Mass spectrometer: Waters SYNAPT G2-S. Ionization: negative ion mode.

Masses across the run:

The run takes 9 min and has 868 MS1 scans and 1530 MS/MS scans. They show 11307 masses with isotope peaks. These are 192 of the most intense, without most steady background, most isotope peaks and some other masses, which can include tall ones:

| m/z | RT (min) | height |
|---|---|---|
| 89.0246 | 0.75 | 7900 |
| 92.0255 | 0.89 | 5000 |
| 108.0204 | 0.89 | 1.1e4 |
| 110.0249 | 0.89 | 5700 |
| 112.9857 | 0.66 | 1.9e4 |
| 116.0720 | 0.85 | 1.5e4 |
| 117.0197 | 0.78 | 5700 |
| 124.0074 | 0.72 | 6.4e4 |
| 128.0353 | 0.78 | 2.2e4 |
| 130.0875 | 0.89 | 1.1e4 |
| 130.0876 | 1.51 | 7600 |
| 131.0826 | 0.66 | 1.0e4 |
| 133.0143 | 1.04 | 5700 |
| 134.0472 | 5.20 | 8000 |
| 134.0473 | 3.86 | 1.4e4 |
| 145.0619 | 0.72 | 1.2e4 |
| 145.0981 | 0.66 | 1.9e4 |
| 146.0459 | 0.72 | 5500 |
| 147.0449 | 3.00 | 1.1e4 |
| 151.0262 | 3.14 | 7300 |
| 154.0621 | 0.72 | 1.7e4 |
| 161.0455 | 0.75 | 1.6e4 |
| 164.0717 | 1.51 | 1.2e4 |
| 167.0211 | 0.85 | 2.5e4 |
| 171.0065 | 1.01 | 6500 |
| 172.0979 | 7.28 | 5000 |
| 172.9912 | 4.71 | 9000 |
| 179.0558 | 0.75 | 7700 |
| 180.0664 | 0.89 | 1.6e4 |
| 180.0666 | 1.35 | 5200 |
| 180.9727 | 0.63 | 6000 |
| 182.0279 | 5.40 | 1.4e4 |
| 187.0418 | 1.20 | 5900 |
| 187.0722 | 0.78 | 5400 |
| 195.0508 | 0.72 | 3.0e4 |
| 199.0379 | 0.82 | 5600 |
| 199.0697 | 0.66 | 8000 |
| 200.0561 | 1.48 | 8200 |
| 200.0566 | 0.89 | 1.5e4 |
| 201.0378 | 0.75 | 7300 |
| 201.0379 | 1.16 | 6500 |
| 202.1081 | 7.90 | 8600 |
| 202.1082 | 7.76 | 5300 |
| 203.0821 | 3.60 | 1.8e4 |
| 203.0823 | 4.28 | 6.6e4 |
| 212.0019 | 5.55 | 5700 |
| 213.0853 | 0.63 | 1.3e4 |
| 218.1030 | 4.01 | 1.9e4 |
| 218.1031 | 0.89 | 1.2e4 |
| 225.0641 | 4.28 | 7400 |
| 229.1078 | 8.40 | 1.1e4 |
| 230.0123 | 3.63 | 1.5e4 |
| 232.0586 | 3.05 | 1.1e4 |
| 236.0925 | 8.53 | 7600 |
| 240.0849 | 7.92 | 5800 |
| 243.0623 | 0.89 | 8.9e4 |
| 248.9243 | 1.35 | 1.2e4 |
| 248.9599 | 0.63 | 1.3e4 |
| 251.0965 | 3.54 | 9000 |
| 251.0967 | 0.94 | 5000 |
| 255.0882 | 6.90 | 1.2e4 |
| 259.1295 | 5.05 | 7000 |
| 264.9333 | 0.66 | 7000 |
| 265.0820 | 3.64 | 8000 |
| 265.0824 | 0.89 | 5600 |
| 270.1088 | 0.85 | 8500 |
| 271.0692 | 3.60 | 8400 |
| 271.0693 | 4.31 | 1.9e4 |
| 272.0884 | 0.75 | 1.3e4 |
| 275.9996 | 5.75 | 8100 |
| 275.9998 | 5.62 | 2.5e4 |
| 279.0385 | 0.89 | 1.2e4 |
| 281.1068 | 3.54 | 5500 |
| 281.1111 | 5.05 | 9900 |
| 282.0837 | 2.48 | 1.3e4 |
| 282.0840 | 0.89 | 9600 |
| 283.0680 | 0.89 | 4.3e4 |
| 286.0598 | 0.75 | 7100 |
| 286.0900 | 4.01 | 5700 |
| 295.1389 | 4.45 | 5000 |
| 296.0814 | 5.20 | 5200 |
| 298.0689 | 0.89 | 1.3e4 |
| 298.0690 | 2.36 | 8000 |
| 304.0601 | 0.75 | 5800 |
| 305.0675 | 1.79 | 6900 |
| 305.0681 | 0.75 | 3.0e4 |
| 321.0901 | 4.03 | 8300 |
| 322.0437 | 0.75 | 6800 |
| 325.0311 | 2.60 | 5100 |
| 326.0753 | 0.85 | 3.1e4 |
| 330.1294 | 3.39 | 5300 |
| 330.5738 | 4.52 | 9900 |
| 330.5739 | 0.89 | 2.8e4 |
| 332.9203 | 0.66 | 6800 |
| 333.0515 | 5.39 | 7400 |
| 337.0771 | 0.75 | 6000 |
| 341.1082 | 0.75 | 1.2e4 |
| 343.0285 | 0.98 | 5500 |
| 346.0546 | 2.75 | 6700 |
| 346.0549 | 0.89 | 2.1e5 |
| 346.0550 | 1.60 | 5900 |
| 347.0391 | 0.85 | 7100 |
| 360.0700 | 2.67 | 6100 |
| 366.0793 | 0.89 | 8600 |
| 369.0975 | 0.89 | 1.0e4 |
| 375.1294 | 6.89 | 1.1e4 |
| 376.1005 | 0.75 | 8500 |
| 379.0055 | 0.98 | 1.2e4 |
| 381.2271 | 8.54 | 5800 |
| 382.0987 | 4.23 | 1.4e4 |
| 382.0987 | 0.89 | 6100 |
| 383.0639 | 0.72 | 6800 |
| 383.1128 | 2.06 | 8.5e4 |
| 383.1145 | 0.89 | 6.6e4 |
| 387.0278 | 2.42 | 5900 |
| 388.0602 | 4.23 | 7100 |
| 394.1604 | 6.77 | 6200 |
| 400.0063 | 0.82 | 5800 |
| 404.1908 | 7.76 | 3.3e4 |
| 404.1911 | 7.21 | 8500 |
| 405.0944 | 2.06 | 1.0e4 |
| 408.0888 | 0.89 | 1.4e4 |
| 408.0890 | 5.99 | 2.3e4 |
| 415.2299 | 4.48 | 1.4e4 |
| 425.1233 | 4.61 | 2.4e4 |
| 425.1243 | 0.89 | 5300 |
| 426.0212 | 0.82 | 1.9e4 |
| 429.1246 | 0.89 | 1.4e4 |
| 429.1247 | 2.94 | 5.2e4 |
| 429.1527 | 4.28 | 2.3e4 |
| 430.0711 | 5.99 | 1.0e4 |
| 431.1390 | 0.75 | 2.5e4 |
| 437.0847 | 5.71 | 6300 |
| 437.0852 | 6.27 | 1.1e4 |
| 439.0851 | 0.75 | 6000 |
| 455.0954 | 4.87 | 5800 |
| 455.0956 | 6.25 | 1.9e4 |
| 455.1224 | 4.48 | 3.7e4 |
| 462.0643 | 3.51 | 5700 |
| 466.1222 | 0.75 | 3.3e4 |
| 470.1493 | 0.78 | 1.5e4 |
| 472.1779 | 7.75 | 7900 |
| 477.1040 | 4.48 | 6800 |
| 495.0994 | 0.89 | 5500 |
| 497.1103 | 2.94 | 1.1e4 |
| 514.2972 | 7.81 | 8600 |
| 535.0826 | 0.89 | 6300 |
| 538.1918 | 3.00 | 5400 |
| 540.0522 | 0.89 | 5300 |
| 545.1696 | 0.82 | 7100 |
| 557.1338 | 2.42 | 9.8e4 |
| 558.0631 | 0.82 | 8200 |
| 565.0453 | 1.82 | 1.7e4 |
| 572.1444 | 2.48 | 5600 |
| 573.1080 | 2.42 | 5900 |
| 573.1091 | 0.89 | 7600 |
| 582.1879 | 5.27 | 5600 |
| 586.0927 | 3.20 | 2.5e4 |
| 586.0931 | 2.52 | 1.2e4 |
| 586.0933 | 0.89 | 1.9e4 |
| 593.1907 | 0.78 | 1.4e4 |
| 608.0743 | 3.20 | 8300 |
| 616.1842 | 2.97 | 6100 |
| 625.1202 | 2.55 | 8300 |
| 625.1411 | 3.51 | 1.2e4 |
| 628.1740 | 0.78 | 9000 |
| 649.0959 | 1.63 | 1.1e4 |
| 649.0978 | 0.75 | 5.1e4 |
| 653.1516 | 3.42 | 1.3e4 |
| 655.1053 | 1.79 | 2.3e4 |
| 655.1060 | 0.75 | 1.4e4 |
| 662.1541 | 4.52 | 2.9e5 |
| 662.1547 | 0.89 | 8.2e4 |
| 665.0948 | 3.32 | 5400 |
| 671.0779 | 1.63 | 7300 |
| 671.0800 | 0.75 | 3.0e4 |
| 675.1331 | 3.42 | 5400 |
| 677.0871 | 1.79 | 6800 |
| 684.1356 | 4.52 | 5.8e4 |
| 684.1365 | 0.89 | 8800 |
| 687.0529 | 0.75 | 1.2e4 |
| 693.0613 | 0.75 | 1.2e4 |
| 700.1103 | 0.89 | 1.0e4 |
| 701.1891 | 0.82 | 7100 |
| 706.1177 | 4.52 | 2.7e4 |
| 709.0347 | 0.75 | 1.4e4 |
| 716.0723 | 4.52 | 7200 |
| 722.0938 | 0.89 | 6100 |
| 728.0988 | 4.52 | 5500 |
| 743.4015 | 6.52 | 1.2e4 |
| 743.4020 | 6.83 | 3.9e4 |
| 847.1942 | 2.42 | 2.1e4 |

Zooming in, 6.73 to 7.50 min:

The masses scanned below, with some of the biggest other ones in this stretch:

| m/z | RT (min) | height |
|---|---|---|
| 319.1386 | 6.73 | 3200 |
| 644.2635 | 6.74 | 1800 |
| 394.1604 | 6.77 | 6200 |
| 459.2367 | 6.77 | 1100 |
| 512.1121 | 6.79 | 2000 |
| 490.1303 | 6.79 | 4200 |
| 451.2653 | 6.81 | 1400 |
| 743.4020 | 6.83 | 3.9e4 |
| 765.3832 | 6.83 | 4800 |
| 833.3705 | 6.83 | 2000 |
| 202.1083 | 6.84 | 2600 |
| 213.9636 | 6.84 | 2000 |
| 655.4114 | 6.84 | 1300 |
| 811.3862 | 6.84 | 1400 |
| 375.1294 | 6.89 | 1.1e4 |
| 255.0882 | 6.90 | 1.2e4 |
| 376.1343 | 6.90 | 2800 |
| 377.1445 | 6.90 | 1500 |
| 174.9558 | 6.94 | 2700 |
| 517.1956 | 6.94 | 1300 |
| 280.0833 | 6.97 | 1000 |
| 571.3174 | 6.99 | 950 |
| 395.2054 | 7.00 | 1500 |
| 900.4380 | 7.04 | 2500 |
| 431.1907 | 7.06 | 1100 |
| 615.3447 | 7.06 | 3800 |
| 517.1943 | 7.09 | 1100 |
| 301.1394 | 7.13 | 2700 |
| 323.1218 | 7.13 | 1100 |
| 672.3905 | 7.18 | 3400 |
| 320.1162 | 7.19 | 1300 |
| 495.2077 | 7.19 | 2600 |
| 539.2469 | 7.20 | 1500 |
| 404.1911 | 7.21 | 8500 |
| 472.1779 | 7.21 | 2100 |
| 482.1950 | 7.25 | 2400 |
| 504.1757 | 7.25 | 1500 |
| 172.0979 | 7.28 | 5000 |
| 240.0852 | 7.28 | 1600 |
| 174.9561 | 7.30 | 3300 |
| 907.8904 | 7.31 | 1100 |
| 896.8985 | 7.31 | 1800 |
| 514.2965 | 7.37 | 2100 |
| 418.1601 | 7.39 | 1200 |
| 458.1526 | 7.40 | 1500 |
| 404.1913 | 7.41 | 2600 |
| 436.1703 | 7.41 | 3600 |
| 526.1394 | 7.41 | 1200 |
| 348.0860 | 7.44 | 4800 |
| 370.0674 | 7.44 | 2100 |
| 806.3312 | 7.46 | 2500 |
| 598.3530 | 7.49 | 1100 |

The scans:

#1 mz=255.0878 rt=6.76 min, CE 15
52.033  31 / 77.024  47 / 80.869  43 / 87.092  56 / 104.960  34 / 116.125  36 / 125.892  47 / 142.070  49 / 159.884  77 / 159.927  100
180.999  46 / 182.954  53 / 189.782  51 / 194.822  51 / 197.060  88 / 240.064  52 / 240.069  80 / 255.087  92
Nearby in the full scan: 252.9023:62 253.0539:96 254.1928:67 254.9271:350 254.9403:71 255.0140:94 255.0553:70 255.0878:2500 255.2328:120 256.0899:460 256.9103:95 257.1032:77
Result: No annotation.

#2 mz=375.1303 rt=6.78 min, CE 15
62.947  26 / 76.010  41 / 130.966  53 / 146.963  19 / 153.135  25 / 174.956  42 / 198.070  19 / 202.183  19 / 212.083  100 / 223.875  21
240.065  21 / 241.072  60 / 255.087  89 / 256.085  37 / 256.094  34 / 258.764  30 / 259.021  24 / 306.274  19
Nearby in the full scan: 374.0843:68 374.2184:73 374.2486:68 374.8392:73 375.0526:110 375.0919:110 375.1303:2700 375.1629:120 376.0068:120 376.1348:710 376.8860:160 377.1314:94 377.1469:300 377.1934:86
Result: Tentatively Riboflavin, Cc1cc2nc3c(=O)[nH]c(=O)nc-3n(CC(O)C(O)C(O)CO)c2cc1C (C17H20N4O6, [M-H]-). Some main peaks are unassigned, so the spectrum may be mixed.

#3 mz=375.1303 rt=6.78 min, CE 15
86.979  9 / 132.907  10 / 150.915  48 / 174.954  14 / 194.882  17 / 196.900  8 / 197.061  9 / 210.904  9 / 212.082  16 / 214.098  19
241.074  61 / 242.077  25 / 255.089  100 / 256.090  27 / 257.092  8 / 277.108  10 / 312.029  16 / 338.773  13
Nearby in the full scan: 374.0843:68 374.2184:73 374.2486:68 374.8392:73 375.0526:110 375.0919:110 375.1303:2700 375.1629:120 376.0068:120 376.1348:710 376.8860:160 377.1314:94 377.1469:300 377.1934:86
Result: Tentatively Riboflavin, Cc1cc2nc3c(=O)[nH]c(=O)nc-3n(CC(O)C(O)C(O)CO)c2cc1C (C17H20N4O6, [M-H]-). Class: Pteridines and derivatives.
Peaks: m/z 197.061 C13H9O2-; m/z 212.082 C12H10N3O-; m/z 214.098 C12H12N3O-; m/z 277.108 C15H17O5- (loss of C2H2N4O)
Structure candidates for C17H20N4O6 [M-H]-, most likely first: Riboflavin, Cc1cc2nc3c(=O)[nH]c(=O)nc-3n(CC(O)C(O)C(O)CO)c2cc1C 56%; Cc1ccc2c(nc3c(=O)[nH]c(=O)nc-3n2CC(O)C(O)C(O)CO)c1C 9%; Cc1ccc2nc3c(=O)[nH]c(=O)nc-3n(CC(O)C(O)C(O)CO)c2c1C 6%; not listed 29%

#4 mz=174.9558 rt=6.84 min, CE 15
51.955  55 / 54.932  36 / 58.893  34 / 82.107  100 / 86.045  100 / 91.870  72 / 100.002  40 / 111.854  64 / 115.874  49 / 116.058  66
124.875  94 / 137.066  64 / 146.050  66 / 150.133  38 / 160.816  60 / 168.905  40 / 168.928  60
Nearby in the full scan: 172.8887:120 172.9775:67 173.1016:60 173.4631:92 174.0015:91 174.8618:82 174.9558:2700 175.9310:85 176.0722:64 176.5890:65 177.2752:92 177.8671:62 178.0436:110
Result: Best ion formula, uncertain: CH5O6P2-. Some main peaks are unassigned, so the spectrum may be mixed.

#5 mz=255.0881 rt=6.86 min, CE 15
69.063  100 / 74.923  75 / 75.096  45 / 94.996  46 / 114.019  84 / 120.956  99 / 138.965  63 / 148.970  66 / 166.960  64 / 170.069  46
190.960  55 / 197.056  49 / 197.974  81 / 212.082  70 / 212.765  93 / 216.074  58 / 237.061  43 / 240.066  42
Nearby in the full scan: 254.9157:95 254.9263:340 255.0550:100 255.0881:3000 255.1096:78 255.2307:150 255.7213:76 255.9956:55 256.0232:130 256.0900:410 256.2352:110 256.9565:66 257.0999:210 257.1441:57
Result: Appears at about the same time as scan 2, which has this ion among its fragments, so it may be a piece formed before the scan. From this scan alone: Unassigned.

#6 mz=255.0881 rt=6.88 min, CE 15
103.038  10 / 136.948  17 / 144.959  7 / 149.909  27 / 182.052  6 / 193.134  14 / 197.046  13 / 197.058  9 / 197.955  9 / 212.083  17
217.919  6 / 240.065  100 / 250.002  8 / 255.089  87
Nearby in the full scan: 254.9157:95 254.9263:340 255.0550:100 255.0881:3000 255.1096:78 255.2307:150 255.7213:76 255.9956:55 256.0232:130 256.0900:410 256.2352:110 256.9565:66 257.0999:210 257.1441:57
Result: Appears at about the same time as scan 2, which has this ion among its fragments, so it may be a piece formed before the scan. Going by this scan only: Neutral losses: HNCO to 212.083. Tentative formulas, best first: C13H11N4O2- 0.61; C12H15O6- 0.39. If right, neutral C13H12N4O2, [M-H]-.

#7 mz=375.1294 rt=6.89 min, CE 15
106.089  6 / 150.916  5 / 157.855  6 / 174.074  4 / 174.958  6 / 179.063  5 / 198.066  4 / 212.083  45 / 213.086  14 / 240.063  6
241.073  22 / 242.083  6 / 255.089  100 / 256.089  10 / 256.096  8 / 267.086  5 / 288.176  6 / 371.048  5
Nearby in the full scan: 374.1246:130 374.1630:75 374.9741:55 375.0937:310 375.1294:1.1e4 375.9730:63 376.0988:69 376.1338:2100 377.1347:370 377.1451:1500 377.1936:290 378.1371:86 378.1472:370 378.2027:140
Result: Formula C17H20N4O6, ion [M-H]-. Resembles Riboflavin (Cc1cc2nc3c(=O)[nH]c(=O)nc-3n(CC(O)C(O)C(O)CO)c2cc1C) but not peak for peak; possibly an isomer. Compound class: Organoheterocyclic compounds / Pteridines and derivatives.
Peaks: m/z 198.066 C11H8N3O-; m/z 212.083 C12H10N3O-; m/z 240.063 C9H10N3O5-; m/z 242.083 C14H12NO3-

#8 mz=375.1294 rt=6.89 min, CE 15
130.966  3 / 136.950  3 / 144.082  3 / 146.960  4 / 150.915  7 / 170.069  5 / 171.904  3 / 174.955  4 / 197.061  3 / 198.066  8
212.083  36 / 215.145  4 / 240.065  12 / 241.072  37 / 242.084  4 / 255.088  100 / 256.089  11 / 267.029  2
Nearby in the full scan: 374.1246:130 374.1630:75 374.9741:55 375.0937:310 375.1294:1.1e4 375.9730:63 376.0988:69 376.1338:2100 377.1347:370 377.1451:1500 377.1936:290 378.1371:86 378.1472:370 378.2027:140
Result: Tentative: Riboflavin (C17H20N4O6, [M-H]-), Cc1cc2nc3c(=O)[nH]c(=O)nc-3n(CC(O)C(O)C(O)CO)c2cc1C, or a close isomer. Belongs to Organoheterocyclic compounds > Pteridines and derivatives.
Peaks: m/z 212.083 C12H10N3O-; m/z 241.072 C11H13O6-

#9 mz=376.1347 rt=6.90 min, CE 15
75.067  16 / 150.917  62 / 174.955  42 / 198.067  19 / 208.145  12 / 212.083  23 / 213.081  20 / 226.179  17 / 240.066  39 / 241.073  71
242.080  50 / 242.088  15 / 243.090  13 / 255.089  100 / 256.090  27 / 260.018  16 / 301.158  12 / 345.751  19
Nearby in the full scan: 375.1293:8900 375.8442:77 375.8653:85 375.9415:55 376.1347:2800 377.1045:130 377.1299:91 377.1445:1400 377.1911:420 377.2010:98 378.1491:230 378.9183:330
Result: Tentatively Riboflavin, Cc1cc2nc3c(=O)[nH]c(=O)nc-3n(CC(O)C(O)C(O)CO)c2cc1C or a related isomer (C17H20N4O6, [M-H]-). The selected precursor is its M+1 isotope peak.

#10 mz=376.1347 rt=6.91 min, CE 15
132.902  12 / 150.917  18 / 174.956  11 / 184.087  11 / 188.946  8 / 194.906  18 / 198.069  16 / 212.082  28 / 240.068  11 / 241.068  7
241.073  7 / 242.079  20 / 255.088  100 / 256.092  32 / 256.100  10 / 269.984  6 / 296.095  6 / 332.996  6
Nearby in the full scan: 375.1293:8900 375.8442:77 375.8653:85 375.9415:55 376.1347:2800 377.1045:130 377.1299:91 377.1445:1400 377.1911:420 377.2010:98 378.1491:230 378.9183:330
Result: [M-H]- of C17H20N4O6; probably Riboflavin, Cc1cc2nc3c(=O)[nH]c(=O)nc-3n(CC(O)C(O)C(O)CO)c2cc1C or a near isomer. The selected precursor is its M+1 isotope peak.

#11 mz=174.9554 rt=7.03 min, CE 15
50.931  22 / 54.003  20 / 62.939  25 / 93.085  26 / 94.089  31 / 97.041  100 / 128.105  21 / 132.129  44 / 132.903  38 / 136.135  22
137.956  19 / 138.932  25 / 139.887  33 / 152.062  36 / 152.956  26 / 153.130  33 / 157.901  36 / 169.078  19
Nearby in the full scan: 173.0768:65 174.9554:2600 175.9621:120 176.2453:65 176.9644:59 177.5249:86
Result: Best ion formula, uncertain: CH5O6P2-. This scan alone may not settle the call. Some main peaks are unassigned, so the spectrum may be mixed.

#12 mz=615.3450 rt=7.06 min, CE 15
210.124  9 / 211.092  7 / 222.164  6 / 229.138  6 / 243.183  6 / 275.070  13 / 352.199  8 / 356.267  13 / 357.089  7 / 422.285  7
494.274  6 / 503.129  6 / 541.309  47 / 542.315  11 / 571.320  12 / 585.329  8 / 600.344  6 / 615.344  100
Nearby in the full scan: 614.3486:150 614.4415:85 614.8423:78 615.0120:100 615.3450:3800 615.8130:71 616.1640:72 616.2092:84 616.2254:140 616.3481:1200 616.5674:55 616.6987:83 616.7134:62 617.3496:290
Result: No annotation.

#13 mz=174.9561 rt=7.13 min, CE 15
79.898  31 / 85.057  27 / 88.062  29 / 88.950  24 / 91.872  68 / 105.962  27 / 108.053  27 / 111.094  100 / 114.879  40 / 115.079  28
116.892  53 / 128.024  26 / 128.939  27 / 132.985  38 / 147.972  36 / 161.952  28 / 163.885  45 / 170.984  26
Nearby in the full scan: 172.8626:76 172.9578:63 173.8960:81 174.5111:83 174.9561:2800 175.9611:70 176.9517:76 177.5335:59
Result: Best ion formula, uncertain: CH5O6P2-. Some main peaks are unassigned, so the spectrum may be mixed.

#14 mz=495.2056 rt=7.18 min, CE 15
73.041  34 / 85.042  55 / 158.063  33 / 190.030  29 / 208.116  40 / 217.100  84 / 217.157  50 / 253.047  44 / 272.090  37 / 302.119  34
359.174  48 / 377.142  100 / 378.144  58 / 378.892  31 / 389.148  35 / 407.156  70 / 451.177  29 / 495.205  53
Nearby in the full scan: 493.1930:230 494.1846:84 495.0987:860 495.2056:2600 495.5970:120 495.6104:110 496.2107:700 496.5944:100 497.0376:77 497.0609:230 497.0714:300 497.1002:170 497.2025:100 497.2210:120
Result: No confident match or formula.

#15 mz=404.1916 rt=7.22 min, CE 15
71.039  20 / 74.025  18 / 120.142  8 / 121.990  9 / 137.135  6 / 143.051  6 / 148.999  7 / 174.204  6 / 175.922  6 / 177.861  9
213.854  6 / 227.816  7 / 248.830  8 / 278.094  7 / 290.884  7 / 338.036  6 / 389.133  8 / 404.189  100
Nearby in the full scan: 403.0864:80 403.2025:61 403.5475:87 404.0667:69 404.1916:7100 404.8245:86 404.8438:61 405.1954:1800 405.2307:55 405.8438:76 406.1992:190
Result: Unknown.

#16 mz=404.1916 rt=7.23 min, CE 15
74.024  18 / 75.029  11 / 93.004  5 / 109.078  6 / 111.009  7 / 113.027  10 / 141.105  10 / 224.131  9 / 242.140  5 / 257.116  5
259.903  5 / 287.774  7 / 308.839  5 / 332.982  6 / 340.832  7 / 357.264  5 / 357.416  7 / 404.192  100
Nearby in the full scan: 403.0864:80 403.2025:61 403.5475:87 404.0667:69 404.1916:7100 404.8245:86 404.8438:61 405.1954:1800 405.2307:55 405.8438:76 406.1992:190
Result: Neutral losses: C6H10O5 to 242.140, C6H12O6 to 224.131.

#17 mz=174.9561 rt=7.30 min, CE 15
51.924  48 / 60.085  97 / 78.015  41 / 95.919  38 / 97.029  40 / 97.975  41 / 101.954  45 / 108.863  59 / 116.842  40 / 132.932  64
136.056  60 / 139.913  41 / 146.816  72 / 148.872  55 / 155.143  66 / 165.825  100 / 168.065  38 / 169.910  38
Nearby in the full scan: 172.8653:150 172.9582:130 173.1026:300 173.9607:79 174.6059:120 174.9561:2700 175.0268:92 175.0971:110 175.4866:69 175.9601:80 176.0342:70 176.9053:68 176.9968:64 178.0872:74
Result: Best ion formula, uncertain: CH5O6P2-. Some main peaks are unassigned, so the spectrum may be mixed.

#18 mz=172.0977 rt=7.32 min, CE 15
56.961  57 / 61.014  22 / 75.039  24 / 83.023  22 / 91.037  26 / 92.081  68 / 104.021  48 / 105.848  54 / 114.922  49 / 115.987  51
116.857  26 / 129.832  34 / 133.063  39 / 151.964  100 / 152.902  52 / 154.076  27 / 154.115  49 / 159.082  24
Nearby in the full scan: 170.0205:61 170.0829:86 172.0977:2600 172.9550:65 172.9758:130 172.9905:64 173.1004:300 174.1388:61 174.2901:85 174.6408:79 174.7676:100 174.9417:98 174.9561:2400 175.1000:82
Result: Best ion formula, uncertain: C8H14NO3-. Some main peaks are unassigned, so the spectrum may be mixed.

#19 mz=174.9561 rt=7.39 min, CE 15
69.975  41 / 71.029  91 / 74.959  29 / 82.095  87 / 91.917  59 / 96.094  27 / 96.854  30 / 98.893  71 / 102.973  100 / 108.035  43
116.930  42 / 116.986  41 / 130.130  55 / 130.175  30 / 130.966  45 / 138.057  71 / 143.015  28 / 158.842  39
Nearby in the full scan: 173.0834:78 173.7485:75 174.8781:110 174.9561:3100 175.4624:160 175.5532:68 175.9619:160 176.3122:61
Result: Best ion formula, uncertain: CH5O6P2-. Some main peaks are unassigned, so the spectrum may be mixed.

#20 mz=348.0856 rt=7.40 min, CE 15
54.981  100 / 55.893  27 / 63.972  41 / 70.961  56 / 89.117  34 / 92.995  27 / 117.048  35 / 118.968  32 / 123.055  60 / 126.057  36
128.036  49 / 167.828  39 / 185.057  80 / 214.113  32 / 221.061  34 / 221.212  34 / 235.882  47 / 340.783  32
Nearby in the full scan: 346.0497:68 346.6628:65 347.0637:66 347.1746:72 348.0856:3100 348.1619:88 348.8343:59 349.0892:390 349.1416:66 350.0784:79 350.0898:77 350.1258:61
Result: Not annotated.

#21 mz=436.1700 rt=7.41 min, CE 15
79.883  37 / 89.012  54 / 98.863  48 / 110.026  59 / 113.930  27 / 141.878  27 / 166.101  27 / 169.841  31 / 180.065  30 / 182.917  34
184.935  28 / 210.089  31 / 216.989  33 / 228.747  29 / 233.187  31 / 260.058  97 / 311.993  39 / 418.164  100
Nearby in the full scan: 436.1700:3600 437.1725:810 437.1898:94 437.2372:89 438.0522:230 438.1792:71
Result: Tentative formulas, best first: C20H26N3O8- 0.18.

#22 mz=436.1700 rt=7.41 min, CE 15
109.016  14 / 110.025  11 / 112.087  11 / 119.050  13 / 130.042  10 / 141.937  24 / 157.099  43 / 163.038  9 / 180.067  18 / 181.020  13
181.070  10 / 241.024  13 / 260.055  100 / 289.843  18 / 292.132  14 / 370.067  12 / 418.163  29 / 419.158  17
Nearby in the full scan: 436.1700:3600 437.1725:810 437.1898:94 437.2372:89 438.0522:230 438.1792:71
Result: Best ion formula, uncertain: C20H26N3O8-.
Peaks: m/z 110.025 C5H4NO2-; m/z 119.050 C8H7O-; m/z 130.042 C7H4N3-; m/z 157.099 C7H13N2O2-; m/z 180.067 C9H10NO3-; m/z 241.024 C9H7NO7-•; m/z 292.132 C14H18N3O4-; m/z 418.163 C20H24N3O7- (loss of H2O)

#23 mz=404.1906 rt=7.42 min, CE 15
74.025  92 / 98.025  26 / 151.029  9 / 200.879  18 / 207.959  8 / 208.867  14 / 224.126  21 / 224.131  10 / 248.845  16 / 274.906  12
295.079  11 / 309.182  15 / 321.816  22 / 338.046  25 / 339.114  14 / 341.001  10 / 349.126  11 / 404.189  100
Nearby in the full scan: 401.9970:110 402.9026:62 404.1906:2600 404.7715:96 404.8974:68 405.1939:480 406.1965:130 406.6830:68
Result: No annotation.

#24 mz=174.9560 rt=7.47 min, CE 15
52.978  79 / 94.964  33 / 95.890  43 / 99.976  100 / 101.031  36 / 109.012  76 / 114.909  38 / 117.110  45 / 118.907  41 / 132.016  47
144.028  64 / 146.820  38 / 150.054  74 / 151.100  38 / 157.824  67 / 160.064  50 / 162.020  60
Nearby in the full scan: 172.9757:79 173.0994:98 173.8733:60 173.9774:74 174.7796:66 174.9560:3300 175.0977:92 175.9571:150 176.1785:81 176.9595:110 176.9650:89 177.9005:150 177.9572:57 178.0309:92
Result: Best ion formula, uncertain: CH5O6P2-. Some main peaks are unassigned, so the spectrum may be mixed.

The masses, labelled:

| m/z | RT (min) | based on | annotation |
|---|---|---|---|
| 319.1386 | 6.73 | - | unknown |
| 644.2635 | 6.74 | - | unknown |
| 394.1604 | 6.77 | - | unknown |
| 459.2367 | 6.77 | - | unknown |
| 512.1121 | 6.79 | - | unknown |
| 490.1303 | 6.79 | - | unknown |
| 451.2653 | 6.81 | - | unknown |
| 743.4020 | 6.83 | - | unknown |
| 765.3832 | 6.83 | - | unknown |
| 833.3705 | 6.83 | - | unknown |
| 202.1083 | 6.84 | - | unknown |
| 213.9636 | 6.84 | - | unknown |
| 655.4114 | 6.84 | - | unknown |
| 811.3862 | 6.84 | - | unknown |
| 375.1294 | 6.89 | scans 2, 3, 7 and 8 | tentatively Riboflavin, C17H20N4O6 [M-H]- (the spectrum may be mixed) |
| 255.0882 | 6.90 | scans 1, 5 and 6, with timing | probably an in-source fragment of the molecule that gives 375.1294 (tentatively Riboflavin) |
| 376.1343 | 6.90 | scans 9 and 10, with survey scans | probably an isotope peak of 375.1294 |
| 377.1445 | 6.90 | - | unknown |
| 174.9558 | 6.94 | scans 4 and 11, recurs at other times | tentatively CH5O6P2- (the spectrum may be mixed) (perhaps background, or a peak's tail) |
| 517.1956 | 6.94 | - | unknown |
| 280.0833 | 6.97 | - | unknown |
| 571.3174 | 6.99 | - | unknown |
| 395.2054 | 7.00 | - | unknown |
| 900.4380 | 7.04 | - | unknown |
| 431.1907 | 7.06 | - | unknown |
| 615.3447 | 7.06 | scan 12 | unknown |
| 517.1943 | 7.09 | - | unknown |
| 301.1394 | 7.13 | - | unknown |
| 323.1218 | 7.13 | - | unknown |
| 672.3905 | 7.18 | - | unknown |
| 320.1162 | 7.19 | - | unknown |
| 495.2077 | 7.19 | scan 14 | unknown |
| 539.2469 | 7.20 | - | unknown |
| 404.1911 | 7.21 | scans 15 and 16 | unknown |
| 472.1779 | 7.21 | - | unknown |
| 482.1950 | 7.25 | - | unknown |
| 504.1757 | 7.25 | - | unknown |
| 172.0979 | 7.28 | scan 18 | tentatively C8H14NO3- (the spectrum may be mixed) |
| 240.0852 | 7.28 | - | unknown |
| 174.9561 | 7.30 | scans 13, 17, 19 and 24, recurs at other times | tentatively CH5O6P2- (the spectrum may be mixed) (perhaps background, or a peak's tail) |
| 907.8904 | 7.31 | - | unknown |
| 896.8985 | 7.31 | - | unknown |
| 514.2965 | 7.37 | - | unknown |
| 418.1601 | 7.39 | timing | probably [M-H-H2O]- of the molecule that gives 436.1703 (tentatively C20H27N3O8) |
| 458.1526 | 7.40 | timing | probably [M+Na-2H]- of the molecule that gives 436.1703 (tentatively C20H27N3O8) |
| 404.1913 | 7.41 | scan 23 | unknown |
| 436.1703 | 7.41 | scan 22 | tentatively C20H26N3O8-, which with 458.1526 and 418.1601 fits [M-H]- of C20H27N3O8 |
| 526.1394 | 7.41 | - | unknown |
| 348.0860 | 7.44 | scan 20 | unknown |
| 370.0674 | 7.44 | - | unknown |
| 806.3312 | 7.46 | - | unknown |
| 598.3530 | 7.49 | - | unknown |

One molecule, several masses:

- At 6.89 min, 2 masses probably come from one molecule, tentatively Riboflavin (C17H20N4O6): 375.1294 [M-H]- and 255.0882 fragment.
- At 7.41 min, 3 masses probably come from one molecule, C20H27N3O8: 436.1703 [M-H]-, 458.1526 [M+Na-2H]- and 418.1601 [M-H-H2O]-.